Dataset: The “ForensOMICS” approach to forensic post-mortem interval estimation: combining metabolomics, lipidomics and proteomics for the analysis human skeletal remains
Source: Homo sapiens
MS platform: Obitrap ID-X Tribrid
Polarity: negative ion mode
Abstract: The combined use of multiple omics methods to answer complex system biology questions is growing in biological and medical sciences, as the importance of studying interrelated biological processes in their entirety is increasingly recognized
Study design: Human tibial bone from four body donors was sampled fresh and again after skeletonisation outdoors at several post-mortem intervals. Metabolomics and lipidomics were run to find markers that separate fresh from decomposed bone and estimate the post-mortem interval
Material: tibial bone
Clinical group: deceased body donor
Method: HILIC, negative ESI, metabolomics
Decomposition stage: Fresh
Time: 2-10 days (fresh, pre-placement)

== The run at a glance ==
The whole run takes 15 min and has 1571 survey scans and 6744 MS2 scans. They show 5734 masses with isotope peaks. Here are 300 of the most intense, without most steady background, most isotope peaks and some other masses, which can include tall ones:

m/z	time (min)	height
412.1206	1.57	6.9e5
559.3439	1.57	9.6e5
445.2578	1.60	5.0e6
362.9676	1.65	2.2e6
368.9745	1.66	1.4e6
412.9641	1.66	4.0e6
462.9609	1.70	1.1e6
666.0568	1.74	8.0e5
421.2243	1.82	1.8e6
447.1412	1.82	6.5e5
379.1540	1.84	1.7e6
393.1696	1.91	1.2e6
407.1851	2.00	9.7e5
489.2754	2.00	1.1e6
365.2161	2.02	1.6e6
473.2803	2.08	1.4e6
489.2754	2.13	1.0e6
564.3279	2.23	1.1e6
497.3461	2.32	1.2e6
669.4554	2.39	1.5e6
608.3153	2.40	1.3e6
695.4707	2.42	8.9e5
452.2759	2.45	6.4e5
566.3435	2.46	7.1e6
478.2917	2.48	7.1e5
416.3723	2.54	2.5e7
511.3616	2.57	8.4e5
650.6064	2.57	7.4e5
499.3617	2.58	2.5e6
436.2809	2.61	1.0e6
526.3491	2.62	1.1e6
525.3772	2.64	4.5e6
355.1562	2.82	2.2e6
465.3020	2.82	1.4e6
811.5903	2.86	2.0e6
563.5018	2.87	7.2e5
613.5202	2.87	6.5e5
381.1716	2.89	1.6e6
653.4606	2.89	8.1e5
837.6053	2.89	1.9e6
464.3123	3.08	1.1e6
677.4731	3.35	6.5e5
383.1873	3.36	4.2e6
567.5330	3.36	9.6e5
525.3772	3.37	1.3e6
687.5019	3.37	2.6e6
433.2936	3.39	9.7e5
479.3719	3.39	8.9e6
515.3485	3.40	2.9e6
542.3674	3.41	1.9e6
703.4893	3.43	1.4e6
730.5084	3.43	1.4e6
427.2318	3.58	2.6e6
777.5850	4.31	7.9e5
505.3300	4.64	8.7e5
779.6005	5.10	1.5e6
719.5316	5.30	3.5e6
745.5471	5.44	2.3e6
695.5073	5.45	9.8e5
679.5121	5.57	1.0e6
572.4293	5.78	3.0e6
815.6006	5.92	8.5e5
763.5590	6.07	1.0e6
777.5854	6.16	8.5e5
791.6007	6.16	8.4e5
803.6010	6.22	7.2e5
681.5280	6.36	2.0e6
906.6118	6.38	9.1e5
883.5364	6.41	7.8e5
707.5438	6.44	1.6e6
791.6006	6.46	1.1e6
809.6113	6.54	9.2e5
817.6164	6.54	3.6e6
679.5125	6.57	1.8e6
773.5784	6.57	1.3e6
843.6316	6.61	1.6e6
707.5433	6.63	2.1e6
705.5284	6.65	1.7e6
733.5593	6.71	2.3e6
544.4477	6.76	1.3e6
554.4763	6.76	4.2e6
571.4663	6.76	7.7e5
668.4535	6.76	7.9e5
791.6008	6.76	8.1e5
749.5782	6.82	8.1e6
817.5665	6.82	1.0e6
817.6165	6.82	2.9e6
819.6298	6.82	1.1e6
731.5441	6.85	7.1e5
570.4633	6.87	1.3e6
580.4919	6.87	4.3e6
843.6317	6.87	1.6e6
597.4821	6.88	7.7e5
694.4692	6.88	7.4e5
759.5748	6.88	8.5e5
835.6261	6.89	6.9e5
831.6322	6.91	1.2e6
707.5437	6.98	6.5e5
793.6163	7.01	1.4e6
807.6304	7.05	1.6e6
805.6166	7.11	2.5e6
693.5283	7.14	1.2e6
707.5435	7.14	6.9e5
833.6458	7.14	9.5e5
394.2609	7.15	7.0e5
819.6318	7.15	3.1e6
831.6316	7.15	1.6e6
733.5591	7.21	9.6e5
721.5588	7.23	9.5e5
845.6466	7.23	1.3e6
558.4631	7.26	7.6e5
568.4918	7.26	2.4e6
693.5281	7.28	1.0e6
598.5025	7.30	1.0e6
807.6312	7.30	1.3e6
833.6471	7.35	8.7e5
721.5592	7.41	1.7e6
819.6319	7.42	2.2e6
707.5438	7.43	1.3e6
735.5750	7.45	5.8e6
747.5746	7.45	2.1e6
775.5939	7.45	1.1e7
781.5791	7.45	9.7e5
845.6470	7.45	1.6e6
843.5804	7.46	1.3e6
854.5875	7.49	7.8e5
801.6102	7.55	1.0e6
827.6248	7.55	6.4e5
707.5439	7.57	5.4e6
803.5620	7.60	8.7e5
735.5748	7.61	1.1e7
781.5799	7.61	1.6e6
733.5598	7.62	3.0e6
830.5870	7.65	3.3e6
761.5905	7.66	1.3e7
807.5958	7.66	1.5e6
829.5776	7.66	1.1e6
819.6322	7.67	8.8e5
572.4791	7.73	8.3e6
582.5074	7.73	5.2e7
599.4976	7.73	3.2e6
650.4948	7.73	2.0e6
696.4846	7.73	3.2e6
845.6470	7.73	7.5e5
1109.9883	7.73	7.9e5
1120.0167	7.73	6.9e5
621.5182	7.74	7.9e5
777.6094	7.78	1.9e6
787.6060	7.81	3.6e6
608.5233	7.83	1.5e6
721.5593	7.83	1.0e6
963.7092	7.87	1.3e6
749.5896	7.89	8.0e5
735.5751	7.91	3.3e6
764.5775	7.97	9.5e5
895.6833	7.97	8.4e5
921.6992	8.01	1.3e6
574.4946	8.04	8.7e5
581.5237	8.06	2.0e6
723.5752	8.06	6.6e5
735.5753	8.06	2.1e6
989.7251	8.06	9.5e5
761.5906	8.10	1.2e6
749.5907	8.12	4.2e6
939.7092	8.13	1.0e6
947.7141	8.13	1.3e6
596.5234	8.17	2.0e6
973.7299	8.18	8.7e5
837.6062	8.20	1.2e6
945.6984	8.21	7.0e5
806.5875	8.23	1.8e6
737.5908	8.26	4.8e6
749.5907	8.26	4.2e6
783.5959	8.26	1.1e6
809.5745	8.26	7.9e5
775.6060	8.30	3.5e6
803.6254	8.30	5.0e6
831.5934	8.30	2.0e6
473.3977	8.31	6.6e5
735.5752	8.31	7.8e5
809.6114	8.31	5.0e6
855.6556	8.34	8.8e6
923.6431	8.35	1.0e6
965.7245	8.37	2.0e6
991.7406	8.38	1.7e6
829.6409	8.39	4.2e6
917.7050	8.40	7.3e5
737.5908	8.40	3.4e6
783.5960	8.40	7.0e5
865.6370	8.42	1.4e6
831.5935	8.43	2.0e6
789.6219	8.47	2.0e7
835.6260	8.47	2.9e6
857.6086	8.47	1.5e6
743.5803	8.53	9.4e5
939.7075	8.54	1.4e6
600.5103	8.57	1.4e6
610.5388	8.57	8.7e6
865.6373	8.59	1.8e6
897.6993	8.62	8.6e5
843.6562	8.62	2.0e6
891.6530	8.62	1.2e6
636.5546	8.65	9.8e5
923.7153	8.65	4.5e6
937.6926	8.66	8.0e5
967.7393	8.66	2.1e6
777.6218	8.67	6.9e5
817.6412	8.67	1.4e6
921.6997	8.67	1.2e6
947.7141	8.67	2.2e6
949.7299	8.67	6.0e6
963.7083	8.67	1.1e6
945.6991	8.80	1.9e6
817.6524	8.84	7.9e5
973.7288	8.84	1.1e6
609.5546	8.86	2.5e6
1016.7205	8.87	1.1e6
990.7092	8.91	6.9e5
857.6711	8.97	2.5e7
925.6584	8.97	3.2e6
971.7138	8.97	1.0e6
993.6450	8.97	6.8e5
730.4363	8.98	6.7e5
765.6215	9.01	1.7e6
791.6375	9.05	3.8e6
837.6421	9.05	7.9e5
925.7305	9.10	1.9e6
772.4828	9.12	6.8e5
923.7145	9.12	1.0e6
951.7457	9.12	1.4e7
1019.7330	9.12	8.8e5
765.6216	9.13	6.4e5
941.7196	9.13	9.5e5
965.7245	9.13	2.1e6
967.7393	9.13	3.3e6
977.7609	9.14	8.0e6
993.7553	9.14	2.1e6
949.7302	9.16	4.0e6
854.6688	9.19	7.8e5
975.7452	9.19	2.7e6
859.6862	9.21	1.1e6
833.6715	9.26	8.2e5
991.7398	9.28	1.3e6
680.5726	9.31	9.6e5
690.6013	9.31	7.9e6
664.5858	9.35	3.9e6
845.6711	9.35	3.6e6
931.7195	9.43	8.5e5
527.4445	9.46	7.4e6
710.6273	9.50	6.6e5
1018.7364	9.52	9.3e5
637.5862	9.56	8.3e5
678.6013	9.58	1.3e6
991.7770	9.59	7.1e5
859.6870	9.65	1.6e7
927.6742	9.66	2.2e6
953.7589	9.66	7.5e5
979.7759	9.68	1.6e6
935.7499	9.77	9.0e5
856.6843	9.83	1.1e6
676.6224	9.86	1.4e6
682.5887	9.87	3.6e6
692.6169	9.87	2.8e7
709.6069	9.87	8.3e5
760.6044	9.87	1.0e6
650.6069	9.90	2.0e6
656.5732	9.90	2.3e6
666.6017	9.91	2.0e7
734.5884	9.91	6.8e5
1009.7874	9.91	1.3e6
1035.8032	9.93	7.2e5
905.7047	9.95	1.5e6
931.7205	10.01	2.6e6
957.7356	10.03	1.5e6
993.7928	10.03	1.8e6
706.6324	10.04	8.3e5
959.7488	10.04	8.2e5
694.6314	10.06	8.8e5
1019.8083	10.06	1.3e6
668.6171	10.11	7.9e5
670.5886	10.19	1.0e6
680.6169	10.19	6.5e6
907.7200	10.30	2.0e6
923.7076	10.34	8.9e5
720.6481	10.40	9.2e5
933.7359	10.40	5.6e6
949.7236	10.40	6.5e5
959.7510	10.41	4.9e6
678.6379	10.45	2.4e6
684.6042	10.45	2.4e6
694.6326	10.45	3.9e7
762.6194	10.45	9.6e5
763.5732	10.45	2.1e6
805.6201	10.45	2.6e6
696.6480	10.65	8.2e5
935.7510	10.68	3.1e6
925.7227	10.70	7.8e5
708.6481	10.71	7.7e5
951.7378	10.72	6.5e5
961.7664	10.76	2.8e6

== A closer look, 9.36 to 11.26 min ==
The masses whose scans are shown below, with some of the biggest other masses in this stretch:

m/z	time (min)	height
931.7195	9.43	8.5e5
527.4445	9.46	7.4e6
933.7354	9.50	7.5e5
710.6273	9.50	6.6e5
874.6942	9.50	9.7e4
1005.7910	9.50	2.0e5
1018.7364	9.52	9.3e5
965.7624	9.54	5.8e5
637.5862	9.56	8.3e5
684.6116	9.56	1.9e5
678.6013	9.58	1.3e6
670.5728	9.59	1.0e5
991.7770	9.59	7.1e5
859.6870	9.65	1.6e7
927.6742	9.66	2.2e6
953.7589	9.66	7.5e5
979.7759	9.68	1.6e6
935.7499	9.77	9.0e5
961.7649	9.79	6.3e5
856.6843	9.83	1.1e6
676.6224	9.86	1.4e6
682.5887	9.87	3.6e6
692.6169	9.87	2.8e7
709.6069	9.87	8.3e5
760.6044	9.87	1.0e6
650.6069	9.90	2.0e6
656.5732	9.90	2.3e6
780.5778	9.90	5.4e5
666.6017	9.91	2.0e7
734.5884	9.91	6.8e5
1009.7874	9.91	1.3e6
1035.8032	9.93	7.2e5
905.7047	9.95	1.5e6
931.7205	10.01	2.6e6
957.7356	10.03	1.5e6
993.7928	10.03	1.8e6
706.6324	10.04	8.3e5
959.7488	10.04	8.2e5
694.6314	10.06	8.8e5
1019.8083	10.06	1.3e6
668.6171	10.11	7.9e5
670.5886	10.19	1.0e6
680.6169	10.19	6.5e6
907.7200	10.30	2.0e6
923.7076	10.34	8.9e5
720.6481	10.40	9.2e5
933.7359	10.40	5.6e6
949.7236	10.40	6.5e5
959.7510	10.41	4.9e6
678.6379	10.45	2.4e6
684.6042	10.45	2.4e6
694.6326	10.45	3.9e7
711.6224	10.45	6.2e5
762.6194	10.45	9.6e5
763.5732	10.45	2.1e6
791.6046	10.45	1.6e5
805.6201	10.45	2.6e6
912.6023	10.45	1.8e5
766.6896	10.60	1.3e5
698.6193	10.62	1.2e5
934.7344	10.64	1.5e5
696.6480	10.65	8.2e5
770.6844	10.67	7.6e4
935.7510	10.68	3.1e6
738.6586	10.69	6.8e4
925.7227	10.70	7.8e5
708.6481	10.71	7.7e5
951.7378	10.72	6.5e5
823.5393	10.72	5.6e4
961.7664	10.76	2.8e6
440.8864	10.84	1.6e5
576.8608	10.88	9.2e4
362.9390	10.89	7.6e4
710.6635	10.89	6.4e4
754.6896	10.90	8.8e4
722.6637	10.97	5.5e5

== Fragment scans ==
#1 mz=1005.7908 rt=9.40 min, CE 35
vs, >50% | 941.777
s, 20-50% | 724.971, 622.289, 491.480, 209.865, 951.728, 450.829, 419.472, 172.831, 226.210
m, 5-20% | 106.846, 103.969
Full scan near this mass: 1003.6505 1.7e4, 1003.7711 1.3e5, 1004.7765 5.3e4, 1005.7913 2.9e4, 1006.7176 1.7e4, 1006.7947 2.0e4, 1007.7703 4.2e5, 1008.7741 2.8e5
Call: Ion formula probably C67H105O6-. This scan alone may not settle the call. Much of the strong signal is not assigned to this ion.

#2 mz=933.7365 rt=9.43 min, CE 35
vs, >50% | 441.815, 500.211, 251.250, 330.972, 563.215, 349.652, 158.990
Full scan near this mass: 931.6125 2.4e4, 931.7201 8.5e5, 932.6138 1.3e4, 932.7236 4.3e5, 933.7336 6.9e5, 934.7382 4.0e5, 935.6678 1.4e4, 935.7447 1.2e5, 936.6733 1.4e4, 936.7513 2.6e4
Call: Ion formula probably C56H101O10-. This scan alone may not settle the call. Much of the strong signal is not assigned to this ion.

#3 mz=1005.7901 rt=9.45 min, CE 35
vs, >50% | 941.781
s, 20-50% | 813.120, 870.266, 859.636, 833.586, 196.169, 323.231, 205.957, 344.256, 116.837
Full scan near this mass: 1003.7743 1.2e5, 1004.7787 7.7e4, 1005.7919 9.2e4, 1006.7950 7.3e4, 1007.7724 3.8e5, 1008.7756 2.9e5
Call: Ion formula probably C67H105O6-. This scan alone may not settle the call. Much of the strong signal is not assigned to this ion.

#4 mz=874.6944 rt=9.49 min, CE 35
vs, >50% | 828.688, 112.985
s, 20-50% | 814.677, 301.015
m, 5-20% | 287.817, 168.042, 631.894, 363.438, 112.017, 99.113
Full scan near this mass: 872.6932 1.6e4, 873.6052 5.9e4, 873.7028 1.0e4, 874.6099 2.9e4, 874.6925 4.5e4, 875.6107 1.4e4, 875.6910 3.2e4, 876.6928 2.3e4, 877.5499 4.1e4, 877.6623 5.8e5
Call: Ion formula probably C49H96NO11-. This scan alone may not settle the call. Confidence 0.72.
Annotated peaks:
  814.677 = C47H92NO9- loss of C2H4O2
  828.688 = C48H94NO9- loss of CH2O2

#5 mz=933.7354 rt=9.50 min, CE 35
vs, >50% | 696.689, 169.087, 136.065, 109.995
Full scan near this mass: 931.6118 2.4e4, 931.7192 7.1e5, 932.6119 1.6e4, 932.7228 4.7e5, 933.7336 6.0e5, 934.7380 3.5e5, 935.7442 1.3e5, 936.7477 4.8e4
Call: Ion formula probably C56H101O10-. This scan alone may not settle the call.

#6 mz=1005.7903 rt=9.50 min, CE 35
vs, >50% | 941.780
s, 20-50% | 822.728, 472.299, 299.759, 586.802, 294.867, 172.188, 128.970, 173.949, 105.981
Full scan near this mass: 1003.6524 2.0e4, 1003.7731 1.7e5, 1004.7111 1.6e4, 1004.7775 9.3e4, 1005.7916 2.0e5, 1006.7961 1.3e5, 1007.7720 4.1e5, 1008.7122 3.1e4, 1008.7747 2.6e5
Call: Ion formula probably C67H105O6-. This scan alone may not settle the call. Much of the strong signal is not assigned to this ion.

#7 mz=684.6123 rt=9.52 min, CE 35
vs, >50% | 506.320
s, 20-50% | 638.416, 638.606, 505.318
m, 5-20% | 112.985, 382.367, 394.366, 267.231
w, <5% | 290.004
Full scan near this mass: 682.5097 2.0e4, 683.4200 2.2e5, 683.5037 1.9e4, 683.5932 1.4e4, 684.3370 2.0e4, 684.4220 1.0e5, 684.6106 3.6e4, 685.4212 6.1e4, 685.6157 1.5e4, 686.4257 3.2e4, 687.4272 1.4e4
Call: Ion formula probably C41H82NO6-. This scan alone may not settle the call. Much of the strong signal is not assigned to this ion. The spectrum may be mixed.

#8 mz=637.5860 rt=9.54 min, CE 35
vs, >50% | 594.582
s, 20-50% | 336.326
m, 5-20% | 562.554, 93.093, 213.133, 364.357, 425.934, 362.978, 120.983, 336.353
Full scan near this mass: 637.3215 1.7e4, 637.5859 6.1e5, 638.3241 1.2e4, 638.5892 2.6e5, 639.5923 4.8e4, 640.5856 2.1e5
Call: Ion formula probably C39H77N2O4-. This scan alone may not settle the call. Confidence 0.83.
Annotated peaks:
  336.326 = C22H42NO-
  364.357 = C24H46NO-
  562.554 = C37H72NO2- loss of C2H5NO2
  594.582 = C38H76NO3- loss of HNCO

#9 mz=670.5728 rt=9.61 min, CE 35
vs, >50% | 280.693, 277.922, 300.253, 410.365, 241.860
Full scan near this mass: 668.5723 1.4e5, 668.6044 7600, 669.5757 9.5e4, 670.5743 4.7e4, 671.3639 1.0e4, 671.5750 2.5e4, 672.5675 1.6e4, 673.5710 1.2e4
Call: Reads as inorganic or metal-containing ion. Confidence 0.65.

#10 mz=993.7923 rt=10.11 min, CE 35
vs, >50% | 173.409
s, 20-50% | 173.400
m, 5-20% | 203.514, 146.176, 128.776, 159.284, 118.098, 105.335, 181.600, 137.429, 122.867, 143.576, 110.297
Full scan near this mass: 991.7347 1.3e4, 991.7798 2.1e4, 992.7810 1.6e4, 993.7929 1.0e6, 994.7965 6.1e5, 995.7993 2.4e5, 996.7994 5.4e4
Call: Ion formula probably C66H105O6-. This scan alone may not settle the call. Much of the strong signal is not assigned to this ion.

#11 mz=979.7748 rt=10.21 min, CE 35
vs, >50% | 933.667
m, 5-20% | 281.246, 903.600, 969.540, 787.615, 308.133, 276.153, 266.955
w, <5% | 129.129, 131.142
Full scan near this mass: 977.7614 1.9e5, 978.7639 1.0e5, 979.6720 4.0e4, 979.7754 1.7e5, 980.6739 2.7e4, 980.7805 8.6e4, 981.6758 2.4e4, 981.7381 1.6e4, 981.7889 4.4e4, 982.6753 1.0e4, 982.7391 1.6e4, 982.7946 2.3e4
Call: Ion formula probably C65H103O6-. Much of the strong signal is not assigned to this ion.

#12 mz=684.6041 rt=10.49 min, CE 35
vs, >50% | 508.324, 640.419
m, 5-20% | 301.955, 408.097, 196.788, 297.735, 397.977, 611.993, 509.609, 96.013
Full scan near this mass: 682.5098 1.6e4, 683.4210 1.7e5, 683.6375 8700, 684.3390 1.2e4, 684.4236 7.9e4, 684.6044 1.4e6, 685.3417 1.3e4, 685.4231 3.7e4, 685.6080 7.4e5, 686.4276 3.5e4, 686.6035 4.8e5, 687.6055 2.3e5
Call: Ion formula probably C42H83ClNO3-. Another ion of the same compound would help confirm this. Much of the strong signal is not assigned to this ion.

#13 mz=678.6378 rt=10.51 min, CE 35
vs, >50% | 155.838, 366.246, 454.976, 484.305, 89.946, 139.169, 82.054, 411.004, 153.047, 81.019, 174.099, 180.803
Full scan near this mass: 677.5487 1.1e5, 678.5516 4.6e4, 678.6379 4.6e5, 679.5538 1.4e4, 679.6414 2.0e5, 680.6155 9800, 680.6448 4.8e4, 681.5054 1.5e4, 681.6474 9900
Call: Ion formula probably C43H84NO4-. This scan alone may not settle the call.

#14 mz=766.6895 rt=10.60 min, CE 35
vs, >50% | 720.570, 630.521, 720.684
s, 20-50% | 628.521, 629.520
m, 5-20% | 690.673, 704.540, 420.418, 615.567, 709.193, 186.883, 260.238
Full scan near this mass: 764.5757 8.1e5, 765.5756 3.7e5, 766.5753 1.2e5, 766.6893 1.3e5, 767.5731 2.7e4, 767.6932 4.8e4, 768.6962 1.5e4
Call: Ion formula C47H92NO6-; adduct and structure open. Much of the strong signal is not assigned to this ion.

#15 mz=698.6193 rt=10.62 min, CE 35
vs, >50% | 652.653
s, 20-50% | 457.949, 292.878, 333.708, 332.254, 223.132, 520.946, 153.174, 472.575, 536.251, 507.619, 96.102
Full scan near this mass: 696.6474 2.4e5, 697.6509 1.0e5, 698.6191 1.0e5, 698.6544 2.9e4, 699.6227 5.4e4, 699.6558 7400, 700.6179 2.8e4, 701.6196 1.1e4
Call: Reads as inorganic or metal-containing ion. Confidence 0.65.

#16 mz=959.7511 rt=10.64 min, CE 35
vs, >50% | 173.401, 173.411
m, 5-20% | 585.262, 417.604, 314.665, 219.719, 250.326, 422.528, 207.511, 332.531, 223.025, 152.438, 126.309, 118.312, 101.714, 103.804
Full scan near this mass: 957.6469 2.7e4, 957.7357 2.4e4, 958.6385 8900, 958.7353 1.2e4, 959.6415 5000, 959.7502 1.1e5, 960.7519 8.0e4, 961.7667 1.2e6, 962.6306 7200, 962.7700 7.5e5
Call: Ion formula probably C56H102F3O8-. Another ion of the same compound would help confirm this. Much of the strong signal is not assigned to this ion.

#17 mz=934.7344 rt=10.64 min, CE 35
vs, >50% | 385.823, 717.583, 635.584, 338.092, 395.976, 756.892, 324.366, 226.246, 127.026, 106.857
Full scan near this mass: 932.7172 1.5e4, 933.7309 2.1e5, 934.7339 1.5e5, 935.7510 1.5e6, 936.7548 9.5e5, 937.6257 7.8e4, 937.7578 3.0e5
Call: Ion formula probably C56H101O10-. What was isolated is the M+1 isotope of that ion.

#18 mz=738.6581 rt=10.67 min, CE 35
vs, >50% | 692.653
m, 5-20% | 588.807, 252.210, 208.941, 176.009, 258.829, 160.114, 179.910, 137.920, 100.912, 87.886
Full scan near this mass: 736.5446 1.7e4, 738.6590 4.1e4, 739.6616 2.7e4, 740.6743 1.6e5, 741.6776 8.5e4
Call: Ion formula probably C45H88NO6-. Confidence 0.74.
Annotated peaks:
  160.114 = C11H14N-
  692.653 = C44H86NO4- loss of CH2O2

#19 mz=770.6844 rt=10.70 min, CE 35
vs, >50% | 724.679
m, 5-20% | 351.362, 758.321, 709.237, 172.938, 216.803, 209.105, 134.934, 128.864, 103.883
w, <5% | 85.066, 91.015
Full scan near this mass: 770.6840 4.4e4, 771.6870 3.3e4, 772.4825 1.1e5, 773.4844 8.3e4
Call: Ion formula C46H92NO7-; adduct and structure open. Confidence 0.90. Likely class: Sphingolipids. This scan alone may not settle the call.
Annotated peaks:
  85.066 = C5H9O-
  351.362 = C24H47O-
  724.679 = C45H90NO5- loss of CH2O2

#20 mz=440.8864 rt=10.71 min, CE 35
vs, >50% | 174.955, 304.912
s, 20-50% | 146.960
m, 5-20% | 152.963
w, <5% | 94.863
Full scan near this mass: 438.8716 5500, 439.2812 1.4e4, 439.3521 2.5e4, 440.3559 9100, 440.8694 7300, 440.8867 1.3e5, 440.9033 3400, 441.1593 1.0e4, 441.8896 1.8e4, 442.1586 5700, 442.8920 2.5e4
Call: Reads as inorganic or metal-containing ion. This scan alone may not settle the call. Confidence 0.78.

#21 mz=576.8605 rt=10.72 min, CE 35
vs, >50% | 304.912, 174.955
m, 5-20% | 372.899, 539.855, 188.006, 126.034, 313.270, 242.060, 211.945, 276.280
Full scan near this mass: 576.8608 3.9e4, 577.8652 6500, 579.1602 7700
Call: Reads as inorganic or metal-containing ion. Confidence 0.80.

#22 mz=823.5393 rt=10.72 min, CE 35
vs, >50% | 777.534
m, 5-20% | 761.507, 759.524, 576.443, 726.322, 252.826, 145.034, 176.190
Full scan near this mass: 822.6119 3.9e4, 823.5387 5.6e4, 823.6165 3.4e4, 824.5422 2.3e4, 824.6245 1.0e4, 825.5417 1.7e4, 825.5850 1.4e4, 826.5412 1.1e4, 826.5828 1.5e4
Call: Mass differences fit CH2O2 to 777.534, CH2O2 + H2O to 759.524. No formula scored well. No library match.

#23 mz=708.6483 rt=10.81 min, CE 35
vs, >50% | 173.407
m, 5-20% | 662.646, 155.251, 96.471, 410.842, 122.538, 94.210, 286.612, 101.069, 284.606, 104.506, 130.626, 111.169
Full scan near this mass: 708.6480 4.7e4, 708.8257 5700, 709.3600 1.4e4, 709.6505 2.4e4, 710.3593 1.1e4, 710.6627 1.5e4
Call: Ion formula probably C44H86NO5-. Much of the strong signal is not assigned to this ion.

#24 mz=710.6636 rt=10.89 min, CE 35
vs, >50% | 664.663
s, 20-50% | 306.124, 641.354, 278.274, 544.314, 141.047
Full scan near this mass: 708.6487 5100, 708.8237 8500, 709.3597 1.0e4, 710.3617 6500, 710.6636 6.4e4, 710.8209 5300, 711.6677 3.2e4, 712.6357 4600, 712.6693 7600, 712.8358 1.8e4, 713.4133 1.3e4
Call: A weak lead: Cer 43:0;O2, C43H87NO3, [M+HCOO]-.

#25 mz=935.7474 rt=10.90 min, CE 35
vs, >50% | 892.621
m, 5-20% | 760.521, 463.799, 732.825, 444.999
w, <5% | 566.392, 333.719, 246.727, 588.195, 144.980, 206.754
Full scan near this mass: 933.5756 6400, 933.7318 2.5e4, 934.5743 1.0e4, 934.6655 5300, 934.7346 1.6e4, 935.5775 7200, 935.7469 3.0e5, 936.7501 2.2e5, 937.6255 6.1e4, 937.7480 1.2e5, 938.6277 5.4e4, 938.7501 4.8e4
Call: Ion formula probably C56H103O10-. Another ion of the same compound would help confirm this. Much of the strong signal is not assigned to this ion.

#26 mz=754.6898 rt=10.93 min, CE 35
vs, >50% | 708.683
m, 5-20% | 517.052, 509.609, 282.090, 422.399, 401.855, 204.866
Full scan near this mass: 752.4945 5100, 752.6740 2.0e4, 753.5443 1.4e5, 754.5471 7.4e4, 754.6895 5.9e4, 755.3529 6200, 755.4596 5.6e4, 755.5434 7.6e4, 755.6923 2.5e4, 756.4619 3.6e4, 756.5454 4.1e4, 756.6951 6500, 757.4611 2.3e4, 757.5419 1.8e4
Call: Ion formula probably C46H92NO6-. Confidence 0.87. The spectrum may be mixed.
Annotated peaks:
  422.399 = C27H52NO2-
  708.683 = C45H90NO4- loss of CH2O2

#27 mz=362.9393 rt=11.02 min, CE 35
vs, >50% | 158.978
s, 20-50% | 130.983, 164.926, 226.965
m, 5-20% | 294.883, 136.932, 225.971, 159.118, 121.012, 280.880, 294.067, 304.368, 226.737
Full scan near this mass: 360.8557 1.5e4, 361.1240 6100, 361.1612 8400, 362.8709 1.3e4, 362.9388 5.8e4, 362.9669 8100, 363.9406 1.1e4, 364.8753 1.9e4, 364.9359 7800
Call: Reads as inorganic or metal-containing ion. Confidence 0.80.

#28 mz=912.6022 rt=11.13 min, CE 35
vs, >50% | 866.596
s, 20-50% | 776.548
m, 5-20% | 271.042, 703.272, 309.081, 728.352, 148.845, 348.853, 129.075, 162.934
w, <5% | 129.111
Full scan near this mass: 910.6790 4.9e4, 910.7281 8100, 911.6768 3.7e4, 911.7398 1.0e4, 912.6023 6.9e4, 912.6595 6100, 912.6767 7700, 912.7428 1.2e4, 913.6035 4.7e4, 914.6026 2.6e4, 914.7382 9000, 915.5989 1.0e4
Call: Ion formula probably C49H87NO12P-. Another ion of the same compound would help confirm this.

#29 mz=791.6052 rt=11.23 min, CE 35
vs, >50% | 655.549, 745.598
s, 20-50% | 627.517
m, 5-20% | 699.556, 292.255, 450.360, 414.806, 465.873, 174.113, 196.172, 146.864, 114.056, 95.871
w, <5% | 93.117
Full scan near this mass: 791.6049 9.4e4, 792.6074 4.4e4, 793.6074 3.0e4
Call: Mass differences fit CH2O2 to 745.598. No formula scored well. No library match.

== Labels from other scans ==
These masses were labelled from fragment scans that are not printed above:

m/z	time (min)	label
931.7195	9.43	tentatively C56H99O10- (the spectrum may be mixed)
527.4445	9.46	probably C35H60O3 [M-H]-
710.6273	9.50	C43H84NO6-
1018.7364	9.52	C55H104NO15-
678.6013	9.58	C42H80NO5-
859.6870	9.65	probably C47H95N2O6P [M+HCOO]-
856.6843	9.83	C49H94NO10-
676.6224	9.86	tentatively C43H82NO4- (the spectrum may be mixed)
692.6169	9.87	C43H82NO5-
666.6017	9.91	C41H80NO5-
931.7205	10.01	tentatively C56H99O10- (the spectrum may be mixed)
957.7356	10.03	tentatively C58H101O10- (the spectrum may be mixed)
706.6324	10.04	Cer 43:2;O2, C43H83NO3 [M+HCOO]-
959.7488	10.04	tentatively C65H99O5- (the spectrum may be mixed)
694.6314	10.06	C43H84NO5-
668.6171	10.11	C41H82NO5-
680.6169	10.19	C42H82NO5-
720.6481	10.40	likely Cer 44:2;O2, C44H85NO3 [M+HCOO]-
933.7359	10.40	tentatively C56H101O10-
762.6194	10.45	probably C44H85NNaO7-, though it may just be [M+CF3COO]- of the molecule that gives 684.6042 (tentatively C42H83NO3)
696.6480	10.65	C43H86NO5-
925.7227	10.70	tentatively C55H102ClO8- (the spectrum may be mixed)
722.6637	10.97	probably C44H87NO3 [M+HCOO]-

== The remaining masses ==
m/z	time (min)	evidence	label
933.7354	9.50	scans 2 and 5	tentatively C56H101O10- (the spectrum may be mixed)
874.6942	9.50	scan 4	tentatively C49H96NO11-
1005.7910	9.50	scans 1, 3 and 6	tentatively C67H105O6- (the spectrum may be mixed)
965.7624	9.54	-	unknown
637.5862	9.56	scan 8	tentatively C39H77N2O4-
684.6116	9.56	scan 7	tentatively C41H82NO6- (the spectrum may be mixed)
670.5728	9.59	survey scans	probably an isotope peak of 668.5728
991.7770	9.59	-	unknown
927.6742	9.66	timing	probably [M+HCOO+HCOONa]- of the molecule that gives 859.6870 (C47H95N2O6P)
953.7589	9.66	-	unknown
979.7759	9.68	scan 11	tentatively C65H103O6- (the spectrum may be mixed)
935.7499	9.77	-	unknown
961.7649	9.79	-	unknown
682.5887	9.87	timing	probably [M+Cl]- of the molecule that gives 692.6169 (C42H81NO3)
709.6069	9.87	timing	probably [M+NO3]- of the molecule that gives 692.6169 (C42H81NO3)
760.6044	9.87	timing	probably [M+HCOO+HCOONa]- of the molecule that gives 692.6169 (C42H81NO3)
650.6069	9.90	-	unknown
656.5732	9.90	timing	probably [M+Cl]- of the molecule that gives 666.6017 (C40H79NO3)
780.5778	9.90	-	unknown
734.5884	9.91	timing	probably [M+HCOO+HCOONa]- of the molecule that gives 666.6017 (C40H79NO3)
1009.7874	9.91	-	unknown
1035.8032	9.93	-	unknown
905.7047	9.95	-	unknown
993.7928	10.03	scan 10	tentatively C66H105O6- (the spectrum may be mixed)
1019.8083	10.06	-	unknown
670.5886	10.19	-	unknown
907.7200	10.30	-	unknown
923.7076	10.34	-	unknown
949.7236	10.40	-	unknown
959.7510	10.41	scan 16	tentatively C56H102F3O8- (the spectrum may be mixed)
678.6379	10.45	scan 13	tentatively C43H84NO4-
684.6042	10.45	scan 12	tentatively C42H83ClNO3- (the spectrum may be mixed), which with 694.6326 and 711.6224 fits [M+Cl]- of C42H83NO3
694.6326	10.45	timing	probably [M+HCOO]- of the molecule that gives 684.6042 (tentatively C42H83NO3)
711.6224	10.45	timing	probably [M+NO3]- of the molecule that gives 684.6042 (tentatively C42H83NO3)
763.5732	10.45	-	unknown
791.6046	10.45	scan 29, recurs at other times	unknown (perhaps background, or a peak's tail)
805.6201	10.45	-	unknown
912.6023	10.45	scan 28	tentatively C49H87NO12P-
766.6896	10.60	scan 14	probably C47H92NO6- (the spectrum may be mixed)
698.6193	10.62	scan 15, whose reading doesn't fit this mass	unknown
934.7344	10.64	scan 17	perhaps an isotope peak of C56H101O10-
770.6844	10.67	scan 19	probably C46H92NO7-
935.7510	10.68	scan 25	tentatively C56H103O10- (the spectrum may be mixed)
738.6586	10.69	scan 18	tentatively C45H88NO6-
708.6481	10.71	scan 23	tentatively C44H86NO5- (the spectrum may be mixed)
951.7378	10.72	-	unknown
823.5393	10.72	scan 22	unknown
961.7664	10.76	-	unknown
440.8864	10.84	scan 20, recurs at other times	probably an inorganic or metal-containing ion (perhaps background, or a peak's tail)
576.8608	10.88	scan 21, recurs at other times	probably an inorganic or metal-containing ion (perhaps background, or a peak's tail)
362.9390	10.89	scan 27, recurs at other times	probably an inorganic or metal-containing ion (perhaps background, or a peak's tail)
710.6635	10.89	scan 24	tentatively Cer 43:0;O2, C43H87NO3 [M+HCOO]-
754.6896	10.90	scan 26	tentatively C46H92NO6- (the spectrum may be mixed)

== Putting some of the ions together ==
- At 9.65 min, 2 masses probably come from one molecule, C47H95N2O6P: 859.6870 [M+HCOO]- and 927.6742 [M+HCOO+HCOONa]-.
- At 9.87 min, 4 masses probably come from one molecule, C42H81NO3: 692.6169 [M+HCOO]-, 682.5887 [M+Cl]-, 709.6069 [M+NO3]- and 760.6044 [M+HCOO+HCOONa]-.
- At 9.91 min, 3 masses probably come from one molecule, C40H79NO3: 666.6017 [M+HCOO]-, 656.5732 [M+Cl]- and 734.5884 [M+HCOO+HCOONa]-.
- At 10.45 min, 3 masses probably come from one molecule, C42H83NO3: 684.6042 [M+Cl]-, 694.6326 [M+HCOO]- and 711.6224 [M+NO3]-.